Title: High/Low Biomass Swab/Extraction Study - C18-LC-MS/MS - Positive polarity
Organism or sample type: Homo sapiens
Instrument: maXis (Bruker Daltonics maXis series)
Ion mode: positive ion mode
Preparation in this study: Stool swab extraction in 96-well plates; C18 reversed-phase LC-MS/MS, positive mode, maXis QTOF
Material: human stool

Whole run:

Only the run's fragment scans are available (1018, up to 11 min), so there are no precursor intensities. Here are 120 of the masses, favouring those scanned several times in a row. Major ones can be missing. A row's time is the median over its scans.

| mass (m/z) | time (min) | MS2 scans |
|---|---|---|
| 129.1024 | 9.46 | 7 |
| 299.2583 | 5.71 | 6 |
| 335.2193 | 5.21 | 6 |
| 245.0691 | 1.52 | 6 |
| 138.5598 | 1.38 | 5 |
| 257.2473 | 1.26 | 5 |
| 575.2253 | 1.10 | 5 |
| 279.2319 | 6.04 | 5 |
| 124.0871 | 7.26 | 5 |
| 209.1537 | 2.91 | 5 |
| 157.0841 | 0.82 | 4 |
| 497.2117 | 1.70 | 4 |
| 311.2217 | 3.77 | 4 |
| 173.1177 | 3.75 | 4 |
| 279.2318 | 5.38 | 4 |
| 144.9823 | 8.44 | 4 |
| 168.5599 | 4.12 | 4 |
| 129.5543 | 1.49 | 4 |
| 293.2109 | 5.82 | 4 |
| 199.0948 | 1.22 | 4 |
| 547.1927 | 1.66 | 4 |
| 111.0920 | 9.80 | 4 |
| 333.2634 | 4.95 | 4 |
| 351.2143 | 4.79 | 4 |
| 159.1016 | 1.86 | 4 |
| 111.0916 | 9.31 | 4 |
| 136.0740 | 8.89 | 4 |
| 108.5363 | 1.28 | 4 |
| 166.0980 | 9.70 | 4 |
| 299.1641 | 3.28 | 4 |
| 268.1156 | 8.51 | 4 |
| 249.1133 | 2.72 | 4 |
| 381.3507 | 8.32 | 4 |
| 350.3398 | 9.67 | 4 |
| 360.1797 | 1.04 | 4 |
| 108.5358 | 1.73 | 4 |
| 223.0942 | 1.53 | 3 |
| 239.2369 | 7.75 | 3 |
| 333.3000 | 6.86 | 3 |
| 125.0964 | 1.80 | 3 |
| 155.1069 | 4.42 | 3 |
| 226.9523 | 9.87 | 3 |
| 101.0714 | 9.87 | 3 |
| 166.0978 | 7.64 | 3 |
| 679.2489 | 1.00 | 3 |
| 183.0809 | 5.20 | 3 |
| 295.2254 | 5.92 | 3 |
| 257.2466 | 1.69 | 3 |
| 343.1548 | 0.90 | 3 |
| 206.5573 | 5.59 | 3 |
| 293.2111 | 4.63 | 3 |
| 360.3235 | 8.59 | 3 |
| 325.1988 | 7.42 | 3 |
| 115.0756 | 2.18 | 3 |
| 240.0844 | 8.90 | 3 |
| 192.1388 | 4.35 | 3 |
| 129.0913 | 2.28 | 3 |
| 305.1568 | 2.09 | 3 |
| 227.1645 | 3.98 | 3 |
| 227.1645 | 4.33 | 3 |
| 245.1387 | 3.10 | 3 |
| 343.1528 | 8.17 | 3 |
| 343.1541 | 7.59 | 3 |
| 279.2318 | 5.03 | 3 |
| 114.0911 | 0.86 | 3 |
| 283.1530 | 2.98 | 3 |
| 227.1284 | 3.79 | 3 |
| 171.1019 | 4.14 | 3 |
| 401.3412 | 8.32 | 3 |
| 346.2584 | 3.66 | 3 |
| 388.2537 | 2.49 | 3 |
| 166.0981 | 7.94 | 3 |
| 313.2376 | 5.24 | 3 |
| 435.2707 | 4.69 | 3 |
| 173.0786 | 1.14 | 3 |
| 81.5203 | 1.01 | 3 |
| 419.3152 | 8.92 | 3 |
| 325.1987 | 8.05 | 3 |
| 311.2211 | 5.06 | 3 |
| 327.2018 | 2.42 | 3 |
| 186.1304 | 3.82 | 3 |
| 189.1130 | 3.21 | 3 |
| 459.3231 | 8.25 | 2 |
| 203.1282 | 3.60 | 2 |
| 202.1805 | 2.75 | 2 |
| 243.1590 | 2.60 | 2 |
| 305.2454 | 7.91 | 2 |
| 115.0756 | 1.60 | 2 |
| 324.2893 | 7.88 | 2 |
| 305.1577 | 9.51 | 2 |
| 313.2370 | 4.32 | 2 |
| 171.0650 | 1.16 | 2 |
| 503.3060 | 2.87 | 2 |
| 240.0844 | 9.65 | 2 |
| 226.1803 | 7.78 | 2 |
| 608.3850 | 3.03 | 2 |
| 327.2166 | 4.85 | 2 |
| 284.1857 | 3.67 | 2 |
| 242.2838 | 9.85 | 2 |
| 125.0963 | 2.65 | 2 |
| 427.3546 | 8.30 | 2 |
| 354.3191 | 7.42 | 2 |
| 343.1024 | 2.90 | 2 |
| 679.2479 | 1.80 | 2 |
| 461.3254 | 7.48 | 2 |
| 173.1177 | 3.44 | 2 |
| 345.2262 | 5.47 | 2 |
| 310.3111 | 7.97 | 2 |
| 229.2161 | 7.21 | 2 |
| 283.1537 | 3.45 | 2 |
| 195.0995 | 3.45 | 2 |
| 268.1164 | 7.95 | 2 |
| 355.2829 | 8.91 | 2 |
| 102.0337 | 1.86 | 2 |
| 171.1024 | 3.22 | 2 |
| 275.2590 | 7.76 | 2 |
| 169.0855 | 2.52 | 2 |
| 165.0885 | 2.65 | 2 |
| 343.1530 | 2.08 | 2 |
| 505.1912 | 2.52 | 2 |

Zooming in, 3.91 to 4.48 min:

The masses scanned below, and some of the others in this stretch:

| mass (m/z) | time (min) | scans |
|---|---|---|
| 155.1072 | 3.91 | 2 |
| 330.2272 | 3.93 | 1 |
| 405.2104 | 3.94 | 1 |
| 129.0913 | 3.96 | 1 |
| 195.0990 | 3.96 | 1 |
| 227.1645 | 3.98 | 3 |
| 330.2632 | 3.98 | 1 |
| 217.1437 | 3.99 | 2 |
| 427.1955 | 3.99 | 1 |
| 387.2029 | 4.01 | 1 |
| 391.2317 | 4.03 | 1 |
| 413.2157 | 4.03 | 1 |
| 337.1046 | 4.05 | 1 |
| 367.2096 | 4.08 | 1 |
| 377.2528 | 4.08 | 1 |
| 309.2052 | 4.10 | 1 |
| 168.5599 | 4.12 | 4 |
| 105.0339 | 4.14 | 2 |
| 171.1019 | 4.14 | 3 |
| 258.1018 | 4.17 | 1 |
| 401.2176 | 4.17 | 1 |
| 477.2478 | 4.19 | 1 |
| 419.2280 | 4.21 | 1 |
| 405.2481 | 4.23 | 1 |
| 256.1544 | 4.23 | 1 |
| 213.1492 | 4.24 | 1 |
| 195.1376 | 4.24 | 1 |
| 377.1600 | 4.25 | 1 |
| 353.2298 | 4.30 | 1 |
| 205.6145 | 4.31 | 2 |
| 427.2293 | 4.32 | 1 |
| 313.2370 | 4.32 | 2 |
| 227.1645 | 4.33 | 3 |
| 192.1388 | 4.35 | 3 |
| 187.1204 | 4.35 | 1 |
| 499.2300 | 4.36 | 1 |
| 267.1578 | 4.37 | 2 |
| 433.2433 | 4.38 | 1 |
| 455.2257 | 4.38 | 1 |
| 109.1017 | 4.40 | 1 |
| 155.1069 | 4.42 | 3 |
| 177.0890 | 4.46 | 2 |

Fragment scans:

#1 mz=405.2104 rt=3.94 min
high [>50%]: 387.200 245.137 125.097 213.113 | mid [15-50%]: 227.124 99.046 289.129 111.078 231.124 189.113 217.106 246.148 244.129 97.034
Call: Precursor loses H2O to 387.200. Small ions: 125.097 C8H13O+, 99.046 C5H7O2+. No formula scored well. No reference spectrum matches.

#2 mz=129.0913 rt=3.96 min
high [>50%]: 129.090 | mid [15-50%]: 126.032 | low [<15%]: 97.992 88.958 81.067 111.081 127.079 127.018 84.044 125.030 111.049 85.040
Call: Likely formula C7H12O2 ([M+H]+, ion C7H13O2+).

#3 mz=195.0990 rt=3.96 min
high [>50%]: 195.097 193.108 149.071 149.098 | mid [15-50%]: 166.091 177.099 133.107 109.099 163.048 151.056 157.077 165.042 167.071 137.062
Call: Ion formula C9H16NaO3+; adduct and structure open. Another ion of the same compound would help confirm this. Much of the strong signal is not assigned to this ion.

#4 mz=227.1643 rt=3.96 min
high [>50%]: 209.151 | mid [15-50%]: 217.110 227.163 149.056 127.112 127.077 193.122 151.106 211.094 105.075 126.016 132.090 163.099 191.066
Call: Ion formula C13H23O3+; adduct and structure open. A better scan would help confirm this. Much of the strong signal is not assigned to this ion.

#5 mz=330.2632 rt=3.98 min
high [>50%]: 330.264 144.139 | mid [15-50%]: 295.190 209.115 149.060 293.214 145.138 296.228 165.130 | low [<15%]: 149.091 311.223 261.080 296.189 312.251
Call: Best ion formula, uncertain: C18H36NO4+. Much of the strong signal is not assigned to this ion.

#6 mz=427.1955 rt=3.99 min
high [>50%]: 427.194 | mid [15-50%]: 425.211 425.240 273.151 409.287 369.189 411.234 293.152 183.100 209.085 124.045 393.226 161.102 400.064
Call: Ion formula C19H32NaO9+; adduct and structure open. Another ion of the same compound would help confirm this. Much of the strong signal is not assigned to this ion.

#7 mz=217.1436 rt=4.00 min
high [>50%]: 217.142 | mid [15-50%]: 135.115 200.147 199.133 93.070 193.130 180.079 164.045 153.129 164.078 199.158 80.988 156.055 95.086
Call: Best ion formula, uncertain: C11H21O4+. Much of the strong signal is not assigned to this ion.

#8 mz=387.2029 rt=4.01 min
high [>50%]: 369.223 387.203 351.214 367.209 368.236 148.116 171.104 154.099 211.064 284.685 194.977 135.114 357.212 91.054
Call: Best ion formula, uncertain: C19H31O8+. Another ion of the same compound would help confirm this. Much of the strong signal is not assigned to this ion.

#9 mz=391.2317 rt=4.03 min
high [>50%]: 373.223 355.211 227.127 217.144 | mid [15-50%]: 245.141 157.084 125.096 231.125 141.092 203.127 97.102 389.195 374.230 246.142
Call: Best ion formula, uncertain: C19H35O8+.
Peaks: 97.102 C7H13+; 125.096 C8H13O+; 141.092 C8H13O2+; 203.127 C10H19O4+; 217.144 C11H21O4+; 227.127 C12H19O4+; 231.125 C11H19O5+; 355.211 C19H31O6+ (2 H2O lost); 373.223 C19H33O7+ (H2O lost)

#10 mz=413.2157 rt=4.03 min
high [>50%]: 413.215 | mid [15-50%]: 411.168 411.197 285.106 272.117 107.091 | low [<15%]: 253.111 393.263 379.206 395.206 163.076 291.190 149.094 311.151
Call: Ion formula C19H34NaO8+; adduct and structure open. Another ion of the same compound would help confirm this.

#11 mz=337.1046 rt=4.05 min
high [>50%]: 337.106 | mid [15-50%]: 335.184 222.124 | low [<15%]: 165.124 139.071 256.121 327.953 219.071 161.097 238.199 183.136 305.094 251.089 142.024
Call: Best ion formula, uncertain: C18H18NaO5+. Another ion of the same compound would help confirm this.

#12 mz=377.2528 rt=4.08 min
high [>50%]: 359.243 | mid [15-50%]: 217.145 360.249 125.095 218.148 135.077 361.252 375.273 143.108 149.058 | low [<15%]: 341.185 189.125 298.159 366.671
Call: Precursor loses H2O to 359.243. No formula scored well. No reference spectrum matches.

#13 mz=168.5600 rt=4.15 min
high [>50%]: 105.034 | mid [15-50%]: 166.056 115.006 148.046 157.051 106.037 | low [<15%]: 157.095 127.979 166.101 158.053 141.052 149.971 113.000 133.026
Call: No formula scored well. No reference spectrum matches.

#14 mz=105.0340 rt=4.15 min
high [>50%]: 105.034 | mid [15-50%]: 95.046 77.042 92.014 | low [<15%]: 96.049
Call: Likely formula C7H4O ([M+H]+, ion C7H5O+).

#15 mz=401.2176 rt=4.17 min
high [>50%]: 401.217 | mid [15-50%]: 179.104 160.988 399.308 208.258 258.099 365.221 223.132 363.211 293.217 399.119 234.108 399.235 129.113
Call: Best ion formula, uncertain: C20H33O8+. Another ion of the same compound would help confirm this. Much of the strong signal is not assigned to this ion.

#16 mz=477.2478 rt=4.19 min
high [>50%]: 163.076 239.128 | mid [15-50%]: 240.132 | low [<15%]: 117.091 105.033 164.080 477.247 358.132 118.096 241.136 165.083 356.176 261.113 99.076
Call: Ion formula C26H37O8+; adduct and structure open. (p = 0.99). Likely class: Benzene and substituted derivatives.
Peaks: 105.033 C7H5O+; 117.091 C6H13O2+; 163.076 C10H11O2+; 239.128 C13H19O4+; 477.247 precursor

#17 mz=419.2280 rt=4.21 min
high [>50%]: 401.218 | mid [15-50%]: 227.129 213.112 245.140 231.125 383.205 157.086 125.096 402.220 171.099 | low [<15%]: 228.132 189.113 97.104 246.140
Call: Best ion formula, uncertain: C20H35O9+.
Peaks: 125.096 C8H13O+; 157.086 C8H13O3+; 189.113 C9H17O4+; 213.112 C11H17O4+; 227.129 C12H19O4+; 231.125 C11H19O5+; 245.140 C12H21O5+; 383.205 C20H31O7+ (2 H2O lost); 401.218 C20H33O8+ (H2O lost)

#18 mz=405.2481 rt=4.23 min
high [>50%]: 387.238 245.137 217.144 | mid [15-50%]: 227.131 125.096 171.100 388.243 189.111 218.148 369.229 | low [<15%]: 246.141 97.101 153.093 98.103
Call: Best ion formula, uncertain: C20H37O8+.
Peaks: 97.101 C7H13+; 125.096 C8H13O+; 171.100 C9H15O3+; 189.111 C9H17O4+; 217.144 C11H21O4+; 245.137 C12H21O5+; 369.229 C20H33O6+ (2 H2O lost); 387.238 C20H35O7+ (H2O lost)

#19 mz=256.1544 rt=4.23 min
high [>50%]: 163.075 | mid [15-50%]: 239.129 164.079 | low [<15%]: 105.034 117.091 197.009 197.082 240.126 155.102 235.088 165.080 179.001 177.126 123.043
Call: Ion formula C13H22NO4+; adduct and structure open. (p = 1.00).
Peaks: 105.034 C7H5O+; 117.091 C6H13O2+; 163.075 C10H11O2+; 197.082 C10H13O4+ (C3H9N lost); 239.129 C13H19O4+ (NH3 lost)

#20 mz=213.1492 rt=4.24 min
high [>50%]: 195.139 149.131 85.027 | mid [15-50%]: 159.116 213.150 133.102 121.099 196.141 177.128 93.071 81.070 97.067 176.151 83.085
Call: Likely formula C12H20O3 ([M+H]+, ion C12H21O3+).

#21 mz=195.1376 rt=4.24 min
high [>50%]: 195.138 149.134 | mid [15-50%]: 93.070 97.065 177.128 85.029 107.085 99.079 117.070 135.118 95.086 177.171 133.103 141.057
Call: Appears at about the same time as scan 20, and the two masses fit one molecule, C12H20O3, as [M+H]+ there and [M+H-H2O]+ here. So this ion is probably C12H19O2+.
Peaks: 85.029 C4H5O2+; 93.070 C7H9+; 95.086 C7H11+; 97.065 C6H9O+ (C6H10O lost); 99.079 C6H11O+ (C6H8O lost); 107.085 C8H11+ (C4H8O2 lost); 117.070 C9H9+; 133.103 C10H13+ (C2H6O2 lost); 135.118 C10H15+ (C2H4O2 lost); 149.134 C11H17+ (CH2O2 lost); 177.128 C12H17O+ (H2O lost); 195.138 precursor

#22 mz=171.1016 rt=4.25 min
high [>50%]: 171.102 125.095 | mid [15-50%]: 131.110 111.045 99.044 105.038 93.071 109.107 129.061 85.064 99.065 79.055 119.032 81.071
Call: Ion formula C9H15O3+; adduct and structure open.

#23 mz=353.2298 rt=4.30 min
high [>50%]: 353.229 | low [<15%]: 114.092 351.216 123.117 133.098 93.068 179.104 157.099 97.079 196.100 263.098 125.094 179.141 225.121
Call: Best ion formula, uncertain: C18H34NaO5+. Another ion of the same compound would help confirm this.

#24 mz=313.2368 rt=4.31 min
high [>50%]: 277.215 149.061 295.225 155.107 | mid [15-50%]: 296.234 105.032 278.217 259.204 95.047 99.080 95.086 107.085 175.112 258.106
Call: Best ion formula, uncertain: C18H33O4+. (p = 0.77).
Peaks: 95.086 C7H11+; 99.080 C6H11O+; 107.085 C8H11+; 149.061 C9H9O2+; 155.107 C9H15O2+; 259.204 C18H27O+ (3 H2O lost); 277.215 C18H29O2+ (2 H2O lost); 295.225 C18H31O3+ (H2O lost)

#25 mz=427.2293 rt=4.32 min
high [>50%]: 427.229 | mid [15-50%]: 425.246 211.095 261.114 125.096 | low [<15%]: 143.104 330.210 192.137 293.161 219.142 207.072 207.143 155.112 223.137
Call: Best ion formula, uncertain: C20H36NaO8+. Another ion of the same compound would help confirm this.

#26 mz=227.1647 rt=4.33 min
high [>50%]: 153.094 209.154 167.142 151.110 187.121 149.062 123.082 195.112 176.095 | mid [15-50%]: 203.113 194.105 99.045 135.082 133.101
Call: Best ion formula, uncertain: C13H23O3+. Much of the strong signal is not assigned to this ion.

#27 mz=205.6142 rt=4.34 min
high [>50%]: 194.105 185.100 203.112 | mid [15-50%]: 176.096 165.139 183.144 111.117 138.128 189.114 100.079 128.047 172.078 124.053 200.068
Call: No formula scored well. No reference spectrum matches.

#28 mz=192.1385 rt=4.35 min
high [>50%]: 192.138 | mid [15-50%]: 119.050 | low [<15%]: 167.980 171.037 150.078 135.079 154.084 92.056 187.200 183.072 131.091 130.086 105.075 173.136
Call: Ion formula C12H18NO+; adduct and structure open. (p = 0.99).
Peaks: 119.050 C8H7O+ (C4H11N lost); 192.138 precursor

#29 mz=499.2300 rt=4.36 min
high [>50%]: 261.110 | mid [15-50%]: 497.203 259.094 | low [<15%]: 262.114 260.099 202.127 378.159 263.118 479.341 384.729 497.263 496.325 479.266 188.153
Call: Ion formula C26H36NaO8+; adduct and structure open. A better scan would help confirm this. (p = 0.92).
Peaks: 259.094 C13H16NaO4+

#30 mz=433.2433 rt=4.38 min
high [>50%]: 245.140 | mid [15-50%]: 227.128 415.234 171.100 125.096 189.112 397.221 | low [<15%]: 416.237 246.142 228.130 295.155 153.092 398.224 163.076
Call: Best ion formula, uncertain: C21H37O9+.
Peaks: 125.096 C8H13O+; 171.100 C9H15O3+; 189.112 C9H17O4+; 227.128 C12H19O4+; 245.140 C12H21O5+; 397.221 C21H33O7+ (2 H2O lost); 415.234 C21H35O8+ (H2O lost)

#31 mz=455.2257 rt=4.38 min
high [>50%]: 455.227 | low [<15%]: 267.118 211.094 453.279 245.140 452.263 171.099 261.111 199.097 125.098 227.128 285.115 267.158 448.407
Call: Best ion formula, uncertain: C21H36NaO9+.
Peaks: 171.099 C7H16NaO3+; 199.097 C10H15O4+; 211.094 C9H16NaO4+; 227.128 C12H19O4+; 245.140 C12H21O5+; 261.111 C13H18NaO4+; 267.118 C12H20NaO5+; 455.227 precursor

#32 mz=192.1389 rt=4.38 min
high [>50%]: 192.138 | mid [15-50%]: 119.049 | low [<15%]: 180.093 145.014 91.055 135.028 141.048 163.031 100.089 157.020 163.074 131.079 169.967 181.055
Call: Likely formula C12H17NO ([M+H]+, ion C12H18NO+).

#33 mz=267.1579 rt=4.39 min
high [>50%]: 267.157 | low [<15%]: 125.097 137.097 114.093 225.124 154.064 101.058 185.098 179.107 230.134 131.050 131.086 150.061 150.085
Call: Best ion formula, uncertain: C15H23O4+. A better scan would help confirm this.

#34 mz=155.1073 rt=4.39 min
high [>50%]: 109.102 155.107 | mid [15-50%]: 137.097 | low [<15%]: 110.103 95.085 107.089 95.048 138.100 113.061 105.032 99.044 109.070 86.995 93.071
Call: Likely formula C9H14O2 ([M+H]+, ion C9H15O2+). (p = 0.96).
Structure candidates for C9H14O2 [M+H]+, most likely first: 2-nonen-4-olide, CCCCCC1C=CC(=O)O1 (25%); 2-butan-2-yl-2,3-dihydropyran-6-one, CCC(C)C1CC=CC(=O)O1 (5%); 2-butyl-3-methyl-2H-furan-5-one, CCCCC1OC(=O)C=C1C (3%); none of these (67%)
Peaks: 95.048 C6H7O+ (C3H8O lost); 95.085 C7H11+ (C2H4O2 lost); 99.044 C5H7O2+ (C4H8 lost); 109.102 C8H13+ (CH2O2 lost); 113.061 C6H9O2+ (C3H6 lost); 137.097 C9H13O+ (H2O lost)

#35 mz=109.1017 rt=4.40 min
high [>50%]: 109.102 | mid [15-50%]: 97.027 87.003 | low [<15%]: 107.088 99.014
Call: Best ion formula, uncertain: C8H13+. A better scan would help confirm this.

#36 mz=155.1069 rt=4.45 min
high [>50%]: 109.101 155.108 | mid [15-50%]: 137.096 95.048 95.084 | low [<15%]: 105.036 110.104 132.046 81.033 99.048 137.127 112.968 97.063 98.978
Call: Likely formula C9H14O2 ([M+H]+, ion C9H15O2+). A better scan would help confirm this. (p = 0.91).
Structure candidates for C9H14O2 [M+H]+, most likely first: 4-methyl-2-propan-2-yl-2,3-dihydropyran-6-one, CC1=CC(=O)OC(C(C)C)C1 (34%); 2-nonen-4-olide, CCCCCC1C=CC(=O)O1 (14%); 2-butan-2-yl-2,3-dihydropyran-6-one, CCC(C)C1CC=CC(=O)O1 (3%); 2-butyl-3-methyl-2H-furan-5-one, CCCCC1OC(=O)C=C1C (3%); 2-(3-methylcyclohexen-1-yl)acetic acid, CC1C=C(CC(=O)O)CCC1 (3%); none of these (43%)
Peaks: 81.033 C5H5O+ (C4H10O lost); 95.048 C6H7O+ (C3H8O lost); 109.101 C8H13+ (CH2O2 lost); 137.096 C9H13O+ (H2O lost); 155.108 precursor

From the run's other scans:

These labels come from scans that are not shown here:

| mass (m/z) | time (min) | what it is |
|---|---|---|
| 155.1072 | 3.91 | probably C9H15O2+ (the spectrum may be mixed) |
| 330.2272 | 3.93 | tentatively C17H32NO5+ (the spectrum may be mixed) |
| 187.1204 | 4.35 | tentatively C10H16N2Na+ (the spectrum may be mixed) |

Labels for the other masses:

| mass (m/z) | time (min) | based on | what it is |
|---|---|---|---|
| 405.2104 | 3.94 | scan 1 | unknown |
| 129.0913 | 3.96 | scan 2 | probably C7H12O2 [M+H]+ |
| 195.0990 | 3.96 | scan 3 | probably C9H16NaO3+ (the spectrum may be mixed) |
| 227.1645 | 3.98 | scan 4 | probably C13H23O3+ (the spectrum may be mixed) |
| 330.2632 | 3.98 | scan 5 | tentatively C18H36NO4+ (the spectrum may be mixed) |
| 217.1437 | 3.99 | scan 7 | tentatively C11H21O4+ (the spectrum may be mixed) |
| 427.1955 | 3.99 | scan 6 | probably C19H32NaO9+ (the spectrum may be mixed) |
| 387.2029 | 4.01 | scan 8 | tentatively C19H31O8+ (the spectrum may be mixed) |
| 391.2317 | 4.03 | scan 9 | tentatively C19H35O8+ |
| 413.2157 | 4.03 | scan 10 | probably C19H34NaO8+ |
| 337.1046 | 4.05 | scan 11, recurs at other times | tentatively C18H18NaO5+ (perhaps background, or a peak's tail) |
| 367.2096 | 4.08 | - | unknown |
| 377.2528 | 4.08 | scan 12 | unknown |
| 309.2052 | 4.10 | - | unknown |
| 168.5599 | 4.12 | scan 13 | unknown |
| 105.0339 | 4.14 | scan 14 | probably C7H4O [M+H]+ |
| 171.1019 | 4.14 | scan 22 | probably C9H15O3+ |
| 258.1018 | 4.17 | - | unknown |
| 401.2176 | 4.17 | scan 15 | tentatively C20H33O8+ (the spectrum may be mixed) |
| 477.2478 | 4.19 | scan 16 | C26H37O8+ |
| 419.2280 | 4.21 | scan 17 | tentatively C20H35O9+ |
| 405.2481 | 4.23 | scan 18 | tentatively C20H37O8+ |
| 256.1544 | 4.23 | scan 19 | C13H22NO4+ |
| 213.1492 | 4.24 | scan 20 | probably C12H20O3 [M+H]+ |
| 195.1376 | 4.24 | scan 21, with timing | probably [M+H-H2O]+ of the molecule that gives 213.1492 (C12H20O3) |
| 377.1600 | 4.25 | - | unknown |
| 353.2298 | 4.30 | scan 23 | tentatively C18H34NaO5+ |
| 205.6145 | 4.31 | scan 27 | unknown |
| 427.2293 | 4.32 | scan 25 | tentatively C20H36NaO8+ |
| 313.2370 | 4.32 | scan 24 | tentatively C18H33O4+ |
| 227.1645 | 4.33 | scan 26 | tentatively C13H23O3+ (the spectrum may be mixed) |
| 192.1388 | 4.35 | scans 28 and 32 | probably C12H17NO [M+H]+ |
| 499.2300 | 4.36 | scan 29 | probably C26H36NaO8+ |
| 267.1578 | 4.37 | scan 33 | tentatively C15H23O4+ |
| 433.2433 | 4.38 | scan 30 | tentatively C21H37O9+ |
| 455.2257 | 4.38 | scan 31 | tentatively C21H36NaO9+ |
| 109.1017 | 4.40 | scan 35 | tentatively C8H13+ |
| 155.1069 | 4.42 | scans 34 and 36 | probably C9H14O2 [M+H]+ |
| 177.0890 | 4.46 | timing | probably [M+Na]+ of the molecule that gives 155.1069 (C9H14O2) |

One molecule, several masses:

- At 4.24 min, 2 masses probably come from one molecule, C12H20O3: 213.1492 [M+H]+ and 195.1376 [M+H-H2O]+.
- At 4.42 min, 2 masses probably come from one molecule, C9H14O2: 155.1069 [M+H]+ and 177.0890 [M+Na]+.